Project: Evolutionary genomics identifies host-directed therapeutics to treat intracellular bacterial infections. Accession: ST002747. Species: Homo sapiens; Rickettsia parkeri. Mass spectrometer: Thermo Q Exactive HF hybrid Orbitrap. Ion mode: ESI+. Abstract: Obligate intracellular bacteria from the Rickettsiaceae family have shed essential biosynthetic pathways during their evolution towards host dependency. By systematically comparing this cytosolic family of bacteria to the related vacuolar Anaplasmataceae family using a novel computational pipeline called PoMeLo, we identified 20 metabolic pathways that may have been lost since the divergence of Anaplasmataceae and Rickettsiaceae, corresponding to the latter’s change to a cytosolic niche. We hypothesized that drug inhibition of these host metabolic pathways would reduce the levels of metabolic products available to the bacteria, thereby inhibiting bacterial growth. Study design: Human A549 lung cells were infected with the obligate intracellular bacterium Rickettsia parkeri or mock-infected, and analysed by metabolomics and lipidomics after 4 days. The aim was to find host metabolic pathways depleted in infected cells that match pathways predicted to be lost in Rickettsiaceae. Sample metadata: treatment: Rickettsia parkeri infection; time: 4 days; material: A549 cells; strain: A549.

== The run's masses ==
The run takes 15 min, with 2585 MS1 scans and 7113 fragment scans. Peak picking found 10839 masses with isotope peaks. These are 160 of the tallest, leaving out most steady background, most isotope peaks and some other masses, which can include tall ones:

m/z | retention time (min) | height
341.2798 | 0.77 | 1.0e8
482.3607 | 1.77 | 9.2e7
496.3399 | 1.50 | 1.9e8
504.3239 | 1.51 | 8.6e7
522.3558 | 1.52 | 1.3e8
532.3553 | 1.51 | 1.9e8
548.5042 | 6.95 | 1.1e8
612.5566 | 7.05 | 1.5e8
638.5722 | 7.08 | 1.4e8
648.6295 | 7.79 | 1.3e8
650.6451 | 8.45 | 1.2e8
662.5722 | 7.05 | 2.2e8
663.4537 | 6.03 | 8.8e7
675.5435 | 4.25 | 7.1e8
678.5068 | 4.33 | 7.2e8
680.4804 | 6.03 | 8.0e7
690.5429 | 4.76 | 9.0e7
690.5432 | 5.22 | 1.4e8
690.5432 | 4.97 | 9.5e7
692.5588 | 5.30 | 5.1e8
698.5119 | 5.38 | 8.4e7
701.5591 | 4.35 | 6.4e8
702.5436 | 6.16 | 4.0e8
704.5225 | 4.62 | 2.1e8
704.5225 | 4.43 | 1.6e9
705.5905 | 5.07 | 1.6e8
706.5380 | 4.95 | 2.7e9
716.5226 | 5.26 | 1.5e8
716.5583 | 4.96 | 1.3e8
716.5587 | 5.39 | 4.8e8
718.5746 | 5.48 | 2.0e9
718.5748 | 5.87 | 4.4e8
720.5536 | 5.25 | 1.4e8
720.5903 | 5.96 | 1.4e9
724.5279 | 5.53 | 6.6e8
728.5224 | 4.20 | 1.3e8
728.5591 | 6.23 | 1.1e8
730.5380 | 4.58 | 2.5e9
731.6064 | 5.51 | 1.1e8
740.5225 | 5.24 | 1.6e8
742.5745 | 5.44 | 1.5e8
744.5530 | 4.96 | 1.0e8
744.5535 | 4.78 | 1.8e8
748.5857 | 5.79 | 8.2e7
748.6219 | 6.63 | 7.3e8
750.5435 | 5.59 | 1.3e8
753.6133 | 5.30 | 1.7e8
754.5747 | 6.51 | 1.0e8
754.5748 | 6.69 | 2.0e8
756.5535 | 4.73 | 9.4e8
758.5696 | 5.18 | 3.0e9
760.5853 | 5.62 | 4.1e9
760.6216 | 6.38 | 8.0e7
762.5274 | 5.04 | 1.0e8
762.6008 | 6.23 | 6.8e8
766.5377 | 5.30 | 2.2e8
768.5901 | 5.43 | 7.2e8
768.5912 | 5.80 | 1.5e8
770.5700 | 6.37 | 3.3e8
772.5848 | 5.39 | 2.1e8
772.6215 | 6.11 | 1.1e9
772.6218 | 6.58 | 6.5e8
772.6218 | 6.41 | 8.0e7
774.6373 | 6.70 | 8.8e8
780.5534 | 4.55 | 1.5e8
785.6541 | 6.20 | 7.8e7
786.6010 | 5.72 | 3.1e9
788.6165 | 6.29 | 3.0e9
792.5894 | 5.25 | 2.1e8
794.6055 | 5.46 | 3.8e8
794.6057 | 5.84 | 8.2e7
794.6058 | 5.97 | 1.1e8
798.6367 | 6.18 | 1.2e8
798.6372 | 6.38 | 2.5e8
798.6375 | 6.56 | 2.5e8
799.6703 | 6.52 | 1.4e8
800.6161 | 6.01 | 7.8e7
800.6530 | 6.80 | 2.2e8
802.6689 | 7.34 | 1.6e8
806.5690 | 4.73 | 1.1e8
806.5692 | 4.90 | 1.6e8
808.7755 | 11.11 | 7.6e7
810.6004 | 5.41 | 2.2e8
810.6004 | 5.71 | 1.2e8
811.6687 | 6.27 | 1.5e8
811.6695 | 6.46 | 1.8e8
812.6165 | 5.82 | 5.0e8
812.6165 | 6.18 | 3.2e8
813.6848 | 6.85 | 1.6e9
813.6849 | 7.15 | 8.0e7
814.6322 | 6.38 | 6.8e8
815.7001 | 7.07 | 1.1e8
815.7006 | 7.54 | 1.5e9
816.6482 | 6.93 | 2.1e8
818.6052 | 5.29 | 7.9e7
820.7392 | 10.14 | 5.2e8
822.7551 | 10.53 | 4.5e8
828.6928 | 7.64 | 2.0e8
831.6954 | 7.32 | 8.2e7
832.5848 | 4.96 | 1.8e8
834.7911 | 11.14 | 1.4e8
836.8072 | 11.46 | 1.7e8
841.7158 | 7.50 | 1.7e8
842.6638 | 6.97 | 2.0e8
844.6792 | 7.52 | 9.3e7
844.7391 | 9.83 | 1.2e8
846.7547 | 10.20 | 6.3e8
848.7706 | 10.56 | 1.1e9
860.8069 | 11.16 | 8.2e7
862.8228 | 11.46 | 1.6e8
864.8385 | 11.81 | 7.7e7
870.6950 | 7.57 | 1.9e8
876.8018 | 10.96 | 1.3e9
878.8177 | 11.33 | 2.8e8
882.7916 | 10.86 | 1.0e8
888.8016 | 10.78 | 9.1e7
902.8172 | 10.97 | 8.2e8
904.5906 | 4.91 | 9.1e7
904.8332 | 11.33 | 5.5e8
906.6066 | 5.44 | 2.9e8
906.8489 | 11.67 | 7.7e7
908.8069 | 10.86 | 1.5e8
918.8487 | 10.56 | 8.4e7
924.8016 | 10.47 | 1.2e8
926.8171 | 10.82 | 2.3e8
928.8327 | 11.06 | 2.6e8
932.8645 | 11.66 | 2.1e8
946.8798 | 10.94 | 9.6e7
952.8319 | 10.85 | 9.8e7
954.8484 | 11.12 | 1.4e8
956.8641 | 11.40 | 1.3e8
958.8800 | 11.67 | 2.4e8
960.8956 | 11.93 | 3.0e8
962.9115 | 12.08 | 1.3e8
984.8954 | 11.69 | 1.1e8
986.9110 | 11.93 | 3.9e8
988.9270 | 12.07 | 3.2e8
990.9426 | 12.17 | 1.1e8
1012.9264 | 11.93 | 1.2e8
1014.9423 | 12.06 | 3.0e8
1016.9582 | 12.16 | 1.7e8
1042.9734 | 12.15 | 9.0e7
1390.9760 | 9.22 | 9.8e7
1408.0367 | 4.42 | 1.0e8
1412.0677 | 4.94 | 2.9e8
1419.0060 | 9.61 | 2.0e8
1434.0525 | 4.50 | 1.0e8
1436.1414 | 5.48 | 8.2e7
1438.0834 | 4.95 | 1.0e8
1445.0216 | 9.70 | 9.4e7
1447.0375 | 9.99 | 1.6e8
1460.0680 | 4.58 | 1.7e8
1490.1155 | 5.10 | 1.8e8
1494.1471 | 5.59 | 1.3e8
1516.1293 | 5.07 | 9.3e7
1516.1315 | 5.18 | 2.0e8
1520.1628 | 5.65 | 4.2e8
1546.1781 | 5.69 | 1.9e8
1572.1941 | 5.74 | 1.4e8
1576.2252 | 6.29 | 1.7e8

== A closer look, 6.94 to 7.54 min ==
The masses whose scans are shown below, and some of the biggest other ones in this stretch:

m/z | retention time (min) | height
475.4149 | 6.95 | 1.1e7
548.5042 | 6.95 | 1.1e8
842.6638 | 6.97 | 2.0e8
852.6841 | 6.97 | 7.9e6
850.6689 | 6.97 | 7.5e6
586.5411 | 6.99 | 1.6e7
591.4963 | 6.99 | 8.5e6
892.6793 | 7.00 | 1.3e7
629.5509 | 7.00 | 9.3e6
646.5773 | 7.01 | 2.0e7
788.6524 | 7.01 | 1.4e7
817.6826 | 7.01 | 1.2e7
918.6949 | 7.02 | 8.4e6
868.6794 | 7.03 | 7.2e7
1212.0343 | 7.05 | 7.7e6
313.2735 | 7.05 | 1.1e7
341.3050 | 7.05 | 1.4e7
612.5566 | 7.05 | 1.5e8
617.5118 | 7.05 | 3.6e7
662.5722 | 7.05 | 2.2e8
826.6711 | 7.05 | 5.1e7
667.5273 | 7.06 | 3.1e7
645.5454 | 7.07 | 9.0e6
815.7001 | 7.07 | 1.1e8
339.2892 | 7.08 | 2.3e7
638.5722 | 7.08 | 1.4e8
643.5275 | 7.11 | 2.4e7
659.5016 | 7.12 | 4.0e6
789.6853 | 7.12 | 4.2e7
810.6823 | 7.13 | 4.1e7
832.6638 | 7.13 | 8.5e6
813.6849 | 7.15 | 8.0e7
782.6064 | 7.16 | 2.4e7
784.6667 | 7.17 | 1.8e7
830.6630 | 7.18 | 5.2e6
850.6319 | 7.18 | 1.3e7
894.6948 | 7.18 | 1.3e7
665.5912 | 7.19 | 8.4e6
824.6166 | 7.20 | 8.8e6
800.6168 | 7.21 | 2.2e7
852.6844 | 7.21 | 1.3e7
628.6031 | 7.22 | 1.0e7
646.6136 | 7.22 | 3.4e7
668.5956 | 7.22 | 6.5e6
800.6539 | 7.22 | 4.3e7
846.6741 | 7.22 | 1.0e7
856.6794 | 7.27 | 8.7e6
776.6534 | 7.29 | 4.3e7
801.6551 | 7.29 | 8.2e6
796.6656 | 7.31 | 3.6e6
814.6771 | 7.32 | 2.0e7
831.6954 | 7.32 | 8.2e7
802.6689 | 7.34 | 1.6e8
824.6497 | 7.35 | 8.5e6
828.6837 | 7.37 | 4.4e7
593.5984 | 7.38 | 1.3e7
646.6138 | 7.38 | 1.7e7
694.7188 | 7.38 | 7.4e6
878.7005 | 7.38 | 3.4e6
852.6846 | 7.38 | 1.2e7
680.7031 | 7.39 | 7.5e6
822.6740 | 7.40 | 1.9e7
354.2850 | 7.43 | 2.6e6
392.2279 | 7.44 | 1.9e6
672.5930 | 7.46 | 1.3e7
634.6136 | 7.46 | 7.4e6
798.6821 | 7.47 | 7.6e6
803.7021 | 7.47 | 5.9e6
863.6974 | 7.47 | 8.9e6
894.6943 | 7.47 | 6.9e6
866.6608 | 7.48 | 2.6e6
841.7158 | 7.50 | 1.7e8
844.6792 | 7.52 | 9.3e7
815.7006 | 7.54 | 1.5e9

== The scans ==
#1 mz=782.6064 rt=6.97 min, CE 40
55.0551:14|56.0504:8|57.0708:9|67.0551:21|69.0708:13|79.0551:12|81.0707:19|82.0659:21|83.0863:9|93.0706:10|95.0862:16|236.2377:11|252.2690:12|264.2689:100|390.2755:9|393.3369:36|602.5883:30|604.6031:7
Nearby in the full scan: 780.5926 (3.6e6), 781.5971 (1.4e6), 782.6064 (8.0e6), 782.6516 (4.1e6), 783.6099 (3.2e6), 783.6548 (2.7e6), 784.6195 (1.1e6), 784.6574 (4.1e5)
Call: Tentative composition C45H85NO7P+.

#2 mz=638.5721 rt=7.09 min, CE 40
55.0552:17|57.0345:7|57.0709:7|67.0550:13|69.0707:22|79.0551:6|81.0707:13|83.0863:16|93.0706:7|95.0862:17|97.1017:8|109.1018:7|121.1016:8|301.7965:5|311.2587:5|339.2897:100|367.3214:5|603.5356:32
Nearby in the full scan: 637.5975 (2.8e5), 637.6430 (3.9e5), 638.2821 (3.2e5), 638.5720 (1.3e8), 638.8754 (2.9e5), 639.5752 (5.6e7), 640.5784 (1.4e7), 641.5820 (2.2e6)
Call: Level 3: DG 18:1_18:1 | C39H72O5 | [M+NH4]+.
Assigned peaks:
  121.1016 = C9H13+
  109.1018 = C8H13+
  97.1017 = C7H13+
  95.0862 = C7H11+
  93.0706 = C7H9+
  83.0863 = C6H11+
  81.0707 = C6H9+
  79.0551 = C6H7+
  69.0707 = C5H9+
  67.0550 = C5H7+
  57.0709 = C4H9+
  57.0345 = C3H5O+
  55.0552 = C4H7+

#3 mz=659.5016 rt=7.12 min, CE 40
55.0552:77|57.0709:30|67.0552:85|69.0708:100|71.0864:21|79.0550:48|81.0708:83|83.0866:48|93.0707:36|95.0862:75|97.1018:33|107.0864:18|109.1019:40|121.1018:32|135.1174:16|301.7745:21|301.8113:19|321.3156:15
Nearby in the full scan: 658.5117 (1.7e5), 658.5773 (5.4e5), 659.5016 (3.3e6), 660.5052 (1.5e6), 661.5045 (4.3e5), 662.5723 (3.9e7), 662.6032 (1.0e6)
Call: Tentative composition C39H72KO5+.
Assigned peaks:
  135.1174 = C10H15+
  121.1018 = C9H13+
  109.1019 = C8H13+
  107.0864 = C8H11+
  97.1018 = C7H13+
  95.0862 = C7H11+
  93.0707 = C7H9+
  83.0866 = C6H11+
  81.0708 = C6H9+
  79.0550 = C6H7+
  71.0864 = C5H11+
  69.0708 = C5H9+
  67.0552 = C5H7+
  57.0709 = C4H9+
  55.0552 = C4H7+

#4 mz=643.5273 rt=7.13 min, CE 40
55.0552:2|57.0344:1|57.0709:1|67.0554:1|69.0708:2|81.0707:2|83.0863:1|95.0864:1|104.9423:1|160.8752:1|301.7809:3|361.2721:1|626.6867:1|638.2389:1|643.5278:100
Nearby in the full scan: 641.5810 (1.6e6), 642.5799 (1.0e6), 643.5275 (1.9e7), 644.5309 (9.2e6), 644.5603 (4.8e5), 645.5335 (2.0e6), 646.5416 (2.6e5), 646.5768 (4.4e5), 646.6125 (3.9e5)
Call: Elutes with scan 2, and together they fit one molecule, C39H72O5, as [M+NH4]+ there and [M+Na]+ here. The ion is then C39H72NaO5+.
Assigned peaks:
  643.5278 = precursor
  95.0864 = C7H11+
  83.0863 = C6H11+
  81.0707 = C6H9+
  69.0708 = C5H9+
  67.0554 = C5H7+
  57.0709 = C4H9+
  57.0344 = C3H5O+
  55.0552 = C4H7+

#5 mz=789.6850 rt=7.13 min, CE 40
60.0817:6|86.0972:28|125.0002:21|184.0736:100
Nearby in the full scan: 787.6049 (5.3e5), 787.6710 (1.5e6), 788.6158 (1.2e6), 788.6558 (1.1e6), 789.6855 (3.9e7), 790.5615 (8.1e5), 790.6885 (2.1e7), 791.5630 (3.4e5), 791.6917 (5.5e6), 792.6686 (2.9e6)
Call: SM 40:0;O2, C45H93N2O6P, [M+H]+; sphingomyelin by its class-specific fragments.
Assigned peaks:
  184.0736 = C5H15NO4P+
  125.0002 = C2H6O4P+
  86.0972 = C5H12N+
  60.0817 = C3H10N+

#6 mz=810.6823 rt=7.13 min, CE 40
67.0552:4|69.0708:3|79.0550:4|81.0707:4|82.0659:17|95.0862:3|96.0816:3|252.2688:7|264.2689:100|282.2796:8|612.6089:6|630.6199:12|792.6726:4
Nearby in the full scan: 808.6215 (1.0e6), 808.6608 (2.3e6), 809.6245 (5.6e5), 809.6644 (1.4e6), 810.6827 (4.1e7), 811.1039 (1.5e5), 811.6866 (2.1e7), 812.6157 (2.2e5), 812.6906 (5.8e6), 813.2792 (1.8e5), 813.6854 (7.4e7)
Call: The fragments point to hexosylceramide: HexCer 18:1;O2/24:1, C48H91NO8, [M+H]+. Double-bond positions are not determined.
Assigned peaks:
  82.0659 = C5H8N+
  81.0707 = C6H9+
  67.0552 = C5H7+

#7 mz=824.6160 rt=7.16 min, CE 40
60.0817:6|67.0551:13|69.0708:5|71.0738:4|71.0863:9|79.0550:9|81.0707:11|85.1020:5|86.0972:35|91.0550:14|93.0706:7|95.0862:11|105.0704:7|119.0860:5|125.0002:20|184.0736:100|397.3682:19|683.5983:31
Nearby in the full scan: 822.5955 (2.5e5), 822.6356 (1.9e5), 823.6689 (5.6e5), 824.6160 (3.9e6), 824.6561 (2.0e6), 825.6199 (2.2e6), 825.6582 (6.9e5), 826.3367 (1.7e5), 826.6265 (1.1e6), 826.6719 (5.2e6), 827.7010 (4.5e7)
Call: The ion is C47H87NO8P+. Class: Glycerophospholipids.
Assigned peaks:
  184.0736 = C5H15NO4P+
  125.0002 = C2H6O4P+
  119.0860 = C9H11+
  105.0704 = C8H9+
  95.0862 = C7H11+
  93.0706 = C7H9+
  91.0550 = C7H7+
  86.0972 = C5H12N+
  85.1020 = C6H13+
  81.0707 = C6H9+
  79.0550 = C6H7+
  71.0863 = C5H11+
  69.0708 = C5H9+
  67.0551 = C5H7+
  60.0817 = C3H10N+

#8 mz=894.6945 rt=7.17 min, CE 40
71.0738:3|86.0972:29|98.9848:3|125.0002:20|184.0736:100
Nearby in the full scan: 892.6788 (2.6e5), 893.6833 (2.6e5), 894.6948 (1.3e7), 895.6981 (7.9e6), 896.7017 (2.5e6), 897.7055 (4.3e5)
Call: Fragments are those of a phosphatidylcholine. Mass fits PC 44:4, C52H96NO8P, as [M+H]+.
Assigned peaks:
  184.0736 = C5H15NO4P+
  125.0002 = C2H6O4P+
  86.0972 = C5H12N+

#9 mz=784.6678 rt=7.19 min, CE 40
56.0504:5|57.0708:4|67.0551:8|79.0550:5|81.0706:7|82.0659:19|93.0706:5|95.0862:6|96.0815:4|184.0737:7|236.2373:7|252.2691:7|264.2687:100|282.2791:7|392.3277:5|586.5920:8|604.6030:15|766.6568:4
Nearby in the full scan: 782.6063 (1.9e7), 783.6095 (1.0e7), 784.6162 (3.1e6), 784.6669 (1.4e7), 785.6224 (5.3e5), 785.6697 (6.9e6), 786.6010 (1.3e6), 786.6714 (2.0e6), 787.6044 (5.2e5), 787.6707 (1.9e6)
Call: The fragments point to hexosylceramide: HexCer 18:1;O2/22:0, C46H89NO8, [M+H]+. Double-bond positions are not determined.
Assigned peaks:
  96.0815 = C6H10N+
  95.0862 = C7H11+
  93.0706 = C7H9+
  82.0659 = C5H8N+
  81.0706 = C6H9+
  79.0550 = C6H7+
  67.0551 = C5H7+
  57.0708 = C4H9+
  56.0504 = C3H6N+

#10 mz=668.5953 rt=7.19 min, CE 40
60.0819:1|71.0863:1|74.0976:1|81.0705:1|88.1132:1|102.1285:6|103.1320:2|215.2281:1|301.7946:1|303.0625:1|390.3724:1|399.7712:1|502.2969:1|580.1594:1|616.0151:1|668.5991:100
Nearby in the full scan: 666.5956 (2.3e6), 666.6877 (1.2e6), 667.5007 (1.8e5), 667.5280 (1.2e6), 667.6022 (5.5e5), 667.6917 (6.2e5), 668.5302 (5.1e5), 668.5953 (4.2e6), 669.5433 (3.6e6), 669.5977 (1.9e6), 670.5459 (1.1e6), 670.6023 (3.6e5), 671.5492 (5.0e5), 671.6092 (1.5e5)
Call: Lipid Cer 42:3;O2 (C42H79NO3, [M+Na]+); chains and positions are not fixed. This ion alone may not settle the call.
Assigned peaks:
  668.5991 = precursor
  390.3724 = C24H49NNaO+
  102.1285 = C6H16N+
  88.1132 = C5H14N+
  81.0705 = C6H9+
  74.0976 = C4H12N+
  71.0863 = C5H11+
  60.0819 = C3H10N+

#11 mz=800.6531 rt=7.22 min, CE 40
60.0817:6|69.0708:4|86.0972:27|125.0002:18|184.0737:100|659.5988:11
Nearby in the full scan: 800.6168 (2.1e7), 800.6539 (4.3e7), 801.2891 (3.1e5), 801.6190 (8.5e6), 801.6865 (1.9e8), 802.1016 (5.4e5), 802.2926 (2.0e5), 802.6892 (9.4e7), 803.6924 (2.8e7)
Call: Lipid: PC O-38:2 (C46H90NO7P, [M+H]+).
Assigned peaks:
  184.0737 = C5H15NO4P+
  125.0002 = C2H6O4P+
  86.0972 = C5H12N+
  60.0817 = C3H10N+

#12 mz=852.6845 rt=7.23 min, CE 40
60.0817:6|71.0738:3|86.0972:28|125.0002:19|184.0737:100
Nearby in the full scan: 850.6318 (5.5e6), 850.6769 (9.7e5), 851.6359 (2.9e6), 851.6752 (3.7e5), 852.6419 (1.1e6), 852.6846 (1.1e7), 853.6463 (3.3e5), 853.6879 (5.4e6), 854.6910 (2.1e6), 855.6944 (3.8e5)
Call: ether phosphatidylcholine; PC O-42:4; C50H94NO7P; [M+H]+.
Assigned peaks:
  184.0737 = C5H15NO4P+
  125.0002 = C2H6O4P+
  86.0972 = C5H12N+
  60.0817 = C3H10N+

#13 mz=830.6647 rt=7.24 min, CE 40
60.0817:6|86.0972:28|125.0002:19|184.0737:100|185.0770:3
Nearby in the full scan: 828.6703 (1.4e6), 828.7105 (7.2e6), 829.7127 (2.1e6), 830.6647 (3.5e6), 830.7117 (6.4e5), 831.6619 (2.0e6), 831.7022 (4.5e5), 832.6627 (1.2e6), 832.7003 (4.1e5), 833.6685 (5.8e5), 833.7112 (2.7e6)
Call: Fragments are those of a phosphatidylcholine. Mass fits PC 39:1, C47H92NO8P, as [M+H]+.
Assigned peaks:
  184.0737 = C5H15NO4P+
  125.0002 = C2H6O4P+
  86.0972 = C5H12N+
  60.0817 = C3H10N+

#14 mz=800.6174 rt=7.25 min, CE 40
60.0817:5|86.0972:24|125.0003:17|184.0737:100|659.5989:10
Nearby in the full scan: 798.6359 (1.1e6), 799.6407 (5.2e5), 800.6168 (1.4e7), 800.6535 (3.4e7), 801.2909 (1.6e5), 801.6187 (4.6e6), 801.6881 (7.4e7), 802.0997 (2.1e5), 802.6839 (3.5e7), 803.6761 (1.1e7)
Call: The ion is C45H87NO8P+. Class: Glycerophospholipids.
Assigned peaks:
  184.0737 = C5H15NO4P+
  125.0003 = C2H6O4P+
  86.0972 = C5H12N+
  60.0817 = C3H10N+

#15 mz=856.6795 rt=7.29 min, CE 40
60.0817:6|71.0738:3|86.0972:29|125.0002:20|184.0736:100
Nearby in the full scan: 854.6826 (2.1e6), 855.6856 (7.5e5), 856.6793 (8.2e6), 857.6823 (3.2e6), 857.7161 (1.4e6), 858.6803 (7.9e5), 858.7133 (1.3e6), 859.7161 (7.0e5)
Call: The ion is C49H95NO8P+. Class: Glycerophospholipids.
Assigned peaks:
  184.0736 = C5H15NO4P+
  125.0002 = C2H6O4P+
  86.0972 = C5H12N+
  60.0817 = C3H10N+

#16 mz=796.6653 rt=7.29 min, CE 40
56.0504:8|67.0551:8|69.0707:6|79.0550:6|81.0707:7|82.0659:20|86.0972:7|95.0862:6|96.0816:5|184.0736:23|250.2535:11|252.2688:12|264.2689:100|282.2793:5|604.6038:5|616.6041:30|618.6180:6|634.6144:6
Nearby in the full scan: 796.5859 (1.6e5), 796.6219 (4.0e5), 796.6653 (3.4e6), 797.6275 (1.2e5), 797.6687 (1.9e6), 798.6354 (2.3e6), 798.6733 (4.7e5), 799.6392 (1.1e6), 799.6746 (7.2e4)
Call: The fragments point to hexosylceramide: HexCer 18:1;O2/23:1, C47H89NO8, [M+H]+. Double-bond positions are not determined.
Assigned peaks:
  96.0816 = C6H10N+
  95.0862 = C7H11+
  82.0659 = C5H8N+
  81.0707 = C6H9+
  79.0550 = C6H7+
  69.0707 = C5H9+
  67.0551 = C5H7+
  56.0504 = C3H6N+

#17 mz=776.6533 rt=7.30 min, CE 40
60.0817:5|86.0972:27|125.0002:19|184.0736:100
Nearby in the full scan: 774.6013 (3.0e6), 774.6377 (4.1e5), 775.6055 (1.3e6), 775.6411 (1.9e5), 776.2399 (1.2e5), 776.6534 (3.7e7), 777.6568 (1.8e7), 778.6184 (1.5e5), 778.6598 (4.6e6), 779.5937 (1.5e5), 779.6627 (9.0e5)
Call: Level 3: PC O-36:0 | C44H90NO7P | [M+H]+.
Assigned peaks:
  184.0736 = C5H15NO4P+
  125.0002 = C2H6O4P+
  86.0972 = C5H12N+
  60.0817 = C3H10N+

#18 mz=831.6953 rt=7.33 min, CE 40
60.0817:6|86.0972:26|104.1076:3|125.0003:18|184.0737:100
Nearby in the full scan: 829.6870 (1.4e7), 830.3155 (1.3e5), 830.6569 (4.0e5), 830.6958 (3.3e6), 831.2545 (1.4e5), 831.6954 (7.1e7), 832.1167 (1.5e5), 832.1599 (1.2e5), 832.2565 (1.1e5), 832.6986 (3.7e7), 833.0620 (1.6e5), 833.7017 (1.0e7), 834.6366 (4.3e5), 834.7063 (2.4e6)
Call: The ion is C47H96N2O7P+. This ion alone may not settle the call.
Assigned peaks:
  184.0737 = C5H15NO4P+
  125.0003 = C2H6O4P+
  86.0972 = C5H12N+
  60.0817 = C3H10N+

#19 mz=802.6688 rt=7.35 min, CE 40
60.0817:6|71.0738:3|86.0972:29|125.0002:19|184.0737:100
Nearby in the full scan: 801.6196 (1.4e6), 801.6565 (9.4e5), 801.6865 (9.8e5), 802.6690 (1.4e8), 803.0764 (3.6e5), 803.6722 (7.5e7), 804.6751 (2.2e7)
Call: Lipid: PC O-38:1 (C46H92NO7P, [M+H]+). Sum composition; the individual chains are not resolved.
Assigned peaks:
  184.0737 = C5H15NO4P+
  125.0002 = C2H6O4P+
  86.0972 = C5H12N+
  60.0817 = C3H10N+

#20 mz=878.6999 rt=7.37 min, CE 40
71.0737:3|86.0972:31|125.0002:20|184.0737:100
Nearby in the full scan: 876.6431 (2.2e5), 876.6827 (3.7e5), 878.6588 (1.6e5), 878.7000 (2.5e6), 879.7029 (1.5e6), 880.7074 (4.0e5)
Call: [M+H]+ of PC O-44:5, C52H96NO7P (rule-based lipid annotation).
Assigned peaks:
  184.0737 = C5H15NO4P+
  125.0002 = C2H6O4P+
  86.0972 = C5H12N+

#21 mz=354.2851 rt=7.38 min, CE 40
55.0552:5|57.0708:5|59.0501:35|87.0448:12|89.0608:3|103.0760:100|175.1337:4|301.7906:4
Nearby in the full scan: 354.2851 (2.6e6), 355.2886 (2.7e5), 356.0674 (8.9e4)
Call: Likely formula C17H36O6 ([M+NH4]+, ion C17H40NO6+). Class: Organooxygen compounds.
Assigned peaks:
  175.1337 = C9H19O3+
  103.0760 = C5H11O2+
  87.0448 = C4H7O2+
  59.0501 = C3H7O+
  57.0708 = C4H9+
  55.0552 = C4H7+
Ranked candidates for C17H36O6 [M+NH4]+:
  CCCCOCCOCCOCOCCOCCOCCCC (38%)
  none of these (62%)

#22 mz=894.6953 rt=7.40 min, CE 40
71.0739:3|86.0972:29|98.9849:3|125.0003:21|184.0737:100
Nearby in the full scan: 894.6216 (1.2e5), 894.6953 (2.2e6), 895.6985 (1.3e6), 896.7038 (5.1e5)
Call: Level 3: PC 44:4 | C52H96NO8P | [M+H]+.
Assigned peaks:
  184.0737 = C5H15NO4P+
  125.0003 = C2H6O4P+
  86.0972 = C5H12N+

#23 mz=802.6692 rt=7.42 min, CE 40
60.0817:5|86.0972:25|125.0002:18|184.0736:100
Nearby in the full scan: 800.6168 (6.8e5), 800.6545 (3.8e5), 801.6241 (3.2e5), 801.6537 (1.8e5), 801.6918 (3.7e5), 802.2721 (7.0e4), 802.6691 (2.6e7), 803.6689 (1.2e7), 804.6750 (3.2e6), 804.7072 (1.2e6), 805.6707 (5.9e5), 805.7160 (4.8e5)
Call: ether phosphatidylcholine; PC O-38:1; C46H92NO7P; [M+H]+. Sum composition; the individual chains are not resolved.
Assigned peaks:
  184.0736 = C5H15NO4P+
  125.0002 = C2H6O4P+
  86.0972 = C5H12N+
  60.0817 = C3H10N+

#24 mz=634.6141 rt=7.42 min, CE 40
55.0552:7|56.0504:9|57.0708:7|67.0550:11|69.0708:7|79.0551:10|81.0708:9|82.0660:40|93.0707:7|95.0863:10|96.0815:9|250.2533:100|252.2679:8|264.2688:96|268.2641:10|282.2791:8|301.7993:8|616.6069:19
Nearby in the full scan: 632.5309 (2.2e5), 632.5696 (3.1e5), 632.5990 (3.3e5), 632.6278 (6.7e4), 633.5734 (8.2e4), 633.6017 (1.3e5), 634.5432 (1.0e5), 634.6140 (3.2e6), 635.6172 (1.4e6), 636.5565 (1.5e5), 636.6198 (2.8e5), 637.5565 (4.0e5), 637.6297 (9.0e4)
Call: ceramide; Cer 41:2;O2; C41H79NO3; [M+H]+. Only the total of carbons and double bonds is known.
Assigned peaks:
  616.6069 = C41H78NO2+
  96.0815 = C6H10N+
  95.0863 = C7H11+
  93.0707 = C7H9+
  82.0660 = C5H8N+
  81.0708 = C6H9+
  79.0551 = C6H7+
  69.0708 = C5H9+
  67.0550 = C5H7+
  57.0708 = C4H9+
  56.0504 = C3H6N+
  55.0552 = C4H7+

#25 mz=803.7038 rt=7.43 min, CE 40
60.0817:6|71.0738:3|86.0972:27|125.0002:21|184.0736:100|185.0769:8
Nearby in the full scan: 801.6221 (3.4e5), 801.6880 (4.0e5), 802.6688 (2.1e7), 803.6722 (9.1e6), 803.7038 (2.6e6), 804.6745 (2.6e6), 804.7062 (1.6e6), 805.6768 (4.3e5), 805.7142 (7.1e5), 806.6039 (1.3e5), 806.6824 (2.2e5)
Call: Likely formula C46H95N2O6P ([M+H]+, ion C46H96N2O6P+). Class: Sphingolipids.
Assigned peaks:
  184.0736 = C5H15NO4P+
  125.0002 = C2H6O4P+
  86.0972 = C5H12N+
  60.0817 = C3H10N+

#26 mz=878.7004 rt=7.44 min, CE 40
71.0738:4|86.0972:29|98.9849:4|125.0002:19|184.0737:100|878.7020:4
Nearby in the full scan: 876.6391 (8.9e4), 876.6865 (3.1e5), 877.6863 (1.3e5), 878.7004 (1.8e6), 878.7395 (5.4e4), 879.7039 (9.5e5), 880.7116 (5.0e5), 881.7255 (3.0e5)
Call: Level 3: PC O-44:5 | C52H96NO7P | [M+H]+. Sum composition; the individual chains are not resolved.
Assigned peaks:
  878.7020 = precursor
  184.0737 = C5H15NO4P+
  125.0002 = C2H6O4P+
  86.0972 = C5H12N+

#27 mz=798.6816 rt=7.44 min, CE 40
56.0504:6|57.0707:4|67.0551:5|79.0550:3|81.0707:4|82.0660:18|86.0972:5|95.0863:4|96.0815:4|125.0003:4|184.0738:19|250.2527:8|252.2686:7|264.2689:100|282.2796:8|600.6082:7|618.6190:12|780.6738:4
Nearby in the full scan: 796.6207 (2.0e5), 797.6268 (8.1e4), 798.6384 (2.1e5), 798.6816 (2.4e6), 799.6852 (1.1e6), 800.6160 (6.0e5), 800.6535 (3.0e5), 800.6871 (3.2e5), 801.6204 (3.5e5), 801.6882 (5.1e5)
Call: HexCer 18:1;O2/23:0, C47H91NO8, [M+H]+; hexosylceramide by its class-specific fragments.
Assigned peaks:
  82.0660 = C5H8N+
  81.0707 = C6H9+
  67.0551 = C5H7+
  56.0504 = C3H6N+

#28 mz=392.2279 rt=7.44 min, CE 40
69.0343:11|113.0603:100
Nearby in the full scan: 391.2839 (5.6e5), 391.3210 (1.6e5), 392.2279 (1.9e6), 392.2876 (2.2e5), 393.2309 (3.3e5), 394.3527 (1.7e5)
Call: [M+NH4]+ of C18H30O8; a weak lead is C=C(C)C(=O)OCCOCCOCCOCCOCCOC(=O)C(=C)C or something close to it. Class: Carboxylic acids and derivatives.
Assigned peaks:
  113.0603 = C6H9O2+
  69.0343 = C4H5O+
Ranked candidates for C18H30O8 [M+NH4]+:
  C=C(C)C(=O)OCCOCCOCCOCCOCCOC(=O)C(=C)C (32%)
  none of these (68%)

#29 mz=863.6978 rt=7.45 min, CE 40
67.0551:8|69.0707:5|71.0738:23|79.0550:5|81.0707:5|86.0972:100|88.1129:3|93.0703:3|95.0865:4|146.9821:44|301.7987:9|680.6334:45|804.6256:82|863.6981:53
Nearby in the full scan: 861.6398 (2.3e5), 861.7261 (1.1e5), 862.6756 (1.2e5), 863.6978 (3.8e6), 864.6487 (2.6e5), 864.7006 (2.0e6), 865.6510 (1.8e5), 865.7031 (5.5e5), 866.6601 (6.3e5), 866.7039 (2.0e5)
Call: Likely formula C49H97N2O6P ([M+Na]+, ion C49H97N2NaO6P+). Class: Sphingolipids.
Assigned peaks:
  863.6981 = precursor
  146.9821 = C2H5NaO4P+
  86.0972 = C5H12N+
  81.0707 = C6H9+
  79.0550 = C6H7+
  69.0707 = C5H9+
  67.0551 = C5H7+

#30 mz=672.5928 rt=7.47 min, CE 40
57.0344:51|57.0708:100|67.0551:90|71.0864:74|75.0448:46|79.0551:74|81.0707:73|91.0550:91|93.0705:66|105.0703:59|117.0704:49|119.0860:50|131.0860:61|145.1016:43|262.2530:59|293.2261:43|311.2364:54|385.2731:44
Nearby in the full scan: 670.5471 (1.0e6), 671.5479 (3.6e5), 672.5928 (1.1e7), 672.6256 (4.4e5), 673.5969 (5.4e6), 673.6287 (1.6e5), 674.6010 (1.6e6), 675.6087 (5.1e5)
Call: The ion is C43H78NO4+. This ion alone may not settle the call.
Assigned peaks:
  145.1016 = C11H13+
  131.0860 = C10H11+
  119.0860 = C9H11+
  117.0704 = C9H9+
  105.0703 = C8H9+
  93.0705 = C7H9+
  91.0550 = C7H7+
  81.0707 = C6H9+
  79.0551 = C6H7+
  75.0448 = C3H7O2+
  71.0864 = C5H11+
  67.0551 = C5H7+
  57.0708 = C4H9+
  57.0344 = C3H5O+

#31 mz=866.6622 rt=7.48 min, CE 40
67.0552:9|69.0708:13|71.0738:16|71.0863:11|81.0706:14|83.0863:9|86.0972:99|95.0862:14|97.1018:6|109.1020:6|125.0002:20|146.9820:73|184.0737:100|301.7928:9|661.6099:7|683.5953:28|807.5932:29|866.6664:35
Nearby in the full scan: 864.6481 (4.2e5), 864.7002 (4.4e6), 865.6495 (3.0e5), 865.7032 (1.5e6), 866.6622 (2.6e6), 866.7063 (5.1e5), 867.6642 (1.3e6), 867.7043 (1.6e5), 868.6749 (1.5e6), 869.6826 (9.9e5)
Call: Tentative composition C48H94NNaO8P+. This ion alone may not settle the call.
Assigned peaks:
  866.6664 = precursor
  807.5932 = C45H85NaO8P+
  146.9820 = C2H5NaO4P+
  109.1020 = C8H13+
  97.1018 = C7H13+
  95.0862 = C7H11+
  86.0972 = C5H12N+
  83.0863 = C6H11+
  81.0706 = C6H9+
  71.0863 = C5H11+
  69.0708 = C5H9+
  67.0552 = C5H7+

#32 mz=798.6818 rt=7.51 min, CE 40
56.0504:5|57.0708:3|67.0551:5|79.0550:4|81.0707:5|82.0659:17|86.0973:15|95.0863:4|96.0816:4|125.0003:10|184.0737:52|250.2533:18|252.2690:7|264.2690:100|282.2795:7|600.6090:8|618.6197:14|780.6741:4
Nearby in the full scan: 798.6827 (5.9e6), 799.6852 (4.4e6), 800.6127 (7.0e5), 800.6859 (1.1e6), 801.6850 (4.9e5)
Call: [M+H]+ of HexCer 18:1;O2/23:0, C47H91NO8 (rule-based lipid annotation). Double-bond positions are not determined.
Assigned peaks:
  780.6741 = C47H90NO7+
  96.0816 = C6H10N+
  82.0659 = C5H8N+
  81.0707 = C6H9+
  67.0551 = C5H7+
  56.0504 = C3H6N+

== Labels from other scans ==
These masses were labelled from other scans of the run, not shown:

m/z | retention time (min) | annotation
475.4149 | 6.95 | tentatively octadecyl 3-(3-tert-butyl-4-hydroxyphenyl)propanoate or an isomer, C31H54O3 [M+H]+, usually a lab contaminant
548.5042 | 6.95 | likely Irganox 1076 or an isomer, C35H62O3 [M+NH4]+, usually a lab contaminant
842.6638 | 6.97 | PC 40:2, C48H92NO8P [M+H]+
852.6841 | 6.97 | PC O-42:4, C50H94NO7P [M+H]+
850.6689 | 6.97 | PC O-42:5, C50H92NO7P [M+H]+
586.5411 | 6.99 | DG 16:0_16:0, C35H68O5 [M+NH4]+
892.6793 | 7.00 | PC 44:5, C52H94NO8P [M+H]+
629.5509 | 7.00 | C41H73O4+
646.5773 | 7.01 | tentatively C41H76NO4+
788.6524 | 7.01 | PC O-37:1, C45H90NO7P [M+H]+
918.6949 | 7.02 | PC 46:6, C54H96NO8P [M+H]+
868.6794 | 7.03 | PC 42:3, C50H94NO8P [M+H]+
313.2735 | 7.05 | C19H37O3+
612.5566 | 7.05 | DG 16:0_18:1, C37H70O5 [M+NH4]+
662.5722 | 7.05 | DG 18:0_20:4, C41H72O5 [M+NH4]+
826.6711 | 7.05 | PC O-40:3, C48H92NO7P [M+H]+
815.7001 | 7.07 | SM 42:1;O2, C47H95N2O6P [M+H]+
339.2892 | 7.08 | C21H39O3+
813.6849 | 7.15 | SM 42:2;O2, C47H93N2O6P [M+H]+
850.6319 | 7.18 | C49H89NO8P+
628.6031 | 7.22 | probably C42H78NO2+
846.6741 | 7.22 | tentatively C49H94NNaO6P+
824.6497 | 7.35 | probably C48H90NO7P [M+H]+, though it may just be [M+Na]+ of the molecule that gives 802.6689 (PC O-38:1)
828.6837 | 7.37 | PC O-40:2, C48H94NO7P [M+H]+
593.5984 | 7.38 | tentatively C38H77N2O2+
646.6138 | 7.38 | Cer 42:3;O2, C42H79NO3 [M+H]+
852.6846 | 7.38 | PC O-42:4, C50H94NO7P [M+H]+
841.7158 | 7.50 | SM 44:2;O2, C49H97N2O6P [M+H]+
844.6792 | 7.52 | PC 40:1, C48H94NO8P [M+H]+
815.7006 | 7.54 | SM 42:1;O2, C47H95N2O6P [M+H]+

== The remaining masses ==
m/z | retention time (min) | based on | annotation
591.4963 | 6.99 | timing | probably [M+Na]+ of the molecule that gives 586.5411 (DG 16:0_16:0)
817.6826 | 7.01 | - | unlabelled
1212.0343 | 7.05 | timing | probably [2M+Na]+ of the molecule that gives 612.5566 (DG 16:0_18:1)
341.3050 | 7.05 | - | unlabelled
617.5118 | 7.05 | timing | probably [M+Na]+ of the molecule that gives 612.5566 (DG 16:0_18:1)
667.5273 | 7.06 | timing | probably [M+Na]+ of the molecule that gives 662.5722 (DG 18:0_20:4)
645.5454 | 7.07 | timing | probably [M+H]+ of the molecule that gives 662.5722 (DG 18:0_20:4)
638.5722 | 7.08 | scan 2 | DG 18:1_18:1, C39H72O5 [M+NH4]+
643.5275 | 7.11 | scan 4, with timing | probably [M+Na]+ of the molecule that gives 638.5722 (DG 18:1_18:1)
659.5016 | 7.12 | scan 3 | tentatively C39H72KO5+
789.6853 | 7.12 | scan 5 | SM 40:0;O2, C45H93N2O6P [M+H]+
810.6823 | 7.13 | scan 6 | HexCer 18:1;O2/24:1, C48H91NO8 [M+H]+
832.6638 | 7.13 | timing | probably [M+Na]+ of the molecule that gives 810.6823 (HexCer 18:1;O2/24:1)
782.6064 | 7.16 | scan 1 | tentatively C45H85NO7P+
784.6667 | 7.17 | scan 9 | HexCer 18:1;O2/22:0, C46H89NO8 [M+H]+
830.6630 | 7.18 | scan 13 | PC 39:1, C47H92NO8P [M+H]+
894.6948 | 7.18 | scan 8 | PC 44:4, C52H96NO8P [M+H]+
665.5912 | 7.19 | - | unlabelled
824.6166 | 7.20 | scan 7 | C47H87NO8P+
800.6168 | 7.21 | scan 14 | C45H87NO8P+
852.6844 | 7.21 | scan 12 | PC O-42:4, C50H94NO7P [M+H]+
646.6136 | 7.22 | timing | probably [M+H]+ of the molecule that gives 668.5956 (likely Cer 42:3;O2)
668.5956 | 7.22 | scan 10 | likely Cer 42:3;O2, C42H79NO3 [M+Na]+
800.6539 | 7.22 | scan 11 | PC O-38:2, C46H90NO7P [M+H]+
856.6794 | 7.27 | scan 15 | C49H95NO8P+
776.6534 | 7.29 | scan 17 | PC O-36:0, C44H90NO7P [M+H]+
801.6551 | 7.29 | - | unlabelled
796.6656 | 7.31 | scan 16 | HexCer 18:1;O2/23:1, C47H89NO8 [M+H]+
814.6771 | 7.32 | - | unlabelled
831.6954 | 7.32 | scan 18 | probably C47H96N2O7P+
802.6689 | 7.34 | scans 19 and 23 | PC O-38:1, C46H92NO7P [M+H]+
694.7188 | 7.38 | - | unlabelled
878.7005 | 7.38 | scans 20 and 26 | PC O-44:5, C52H96NO7P [M+H]+
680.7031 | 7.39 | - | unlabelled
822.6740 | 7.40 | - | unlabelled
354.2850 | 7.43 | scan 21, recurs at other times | probably C17H36O6 [M+NH4]+ (perhaps background, or a peak's tail)
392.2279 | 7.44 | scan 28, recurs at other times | tentatively C=C(C)C(=O)OCCOCCOCCOCCOCCOC(=O)C(=C)C or an isomer, C18H30O8 [M+NH4]+, usually a lab contaminant (perhaps background, or a peak's tail)
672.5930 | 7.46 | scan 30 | probably C43H78NO4+
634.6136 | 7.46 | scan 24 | Cer 41:2;O2, C41H79NO3 [M+H]+
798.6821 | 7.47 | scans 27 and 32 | HexCer 18:1;O2/23:0, C47H91NO8 [M+H]+
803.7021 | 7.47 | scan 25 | probably C46H95N2O6P [M+H]+
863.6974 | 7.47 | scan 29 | probably C49H97N2O6P [M+Na]+
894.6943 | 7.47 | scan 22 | PC 44:4, C52H96NO8P [M+H]+
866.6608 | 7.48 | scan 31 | tentatively C48H94NNaO8P+

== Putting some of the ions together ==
- At 6.99 min, 2 masses probably come from one molecule, DG 16:0_16:0 (C35H68O5): 586.5411 [M+NH4]+ and 591.4963 [M+Na]+.
- At 7.05 min, 3 masses probably come from one molecule, DG 18:0_20:4 (C41H72O5): 662.5722 [M+NH4]+, 645.5454 [M+H]+ and 667.5273 [M+Na]+.
- At 7.05 min, 3 masses probably come from one molecule, DG 16:0_18:1 (C37H70O5): 612.5566 [M+NH4]+, 617.5118 [M+Na]+ and 1212.0343 [2M+Na]+.
- At 7.08 min, 2 masses probably come from one molecule, DG 18:1_18:1 (C39H72O5): 638.5722 [M+NH4]+ and 643.5275 [M+Na]+.
- At 7.13 min, 2 masses probably come from one molecule, HexCer 18:1;O2/24:1 (C48H91NO8): 810.6823 [M+H]+ and 832.6638 [M+Na]+.
- At 7.22 min, 2 masses probably come from one molecule, likely Cer 42:3;O2 (C42H79NO3): 668.5956 [M+Na]+ and 646.6136 [M+H]+.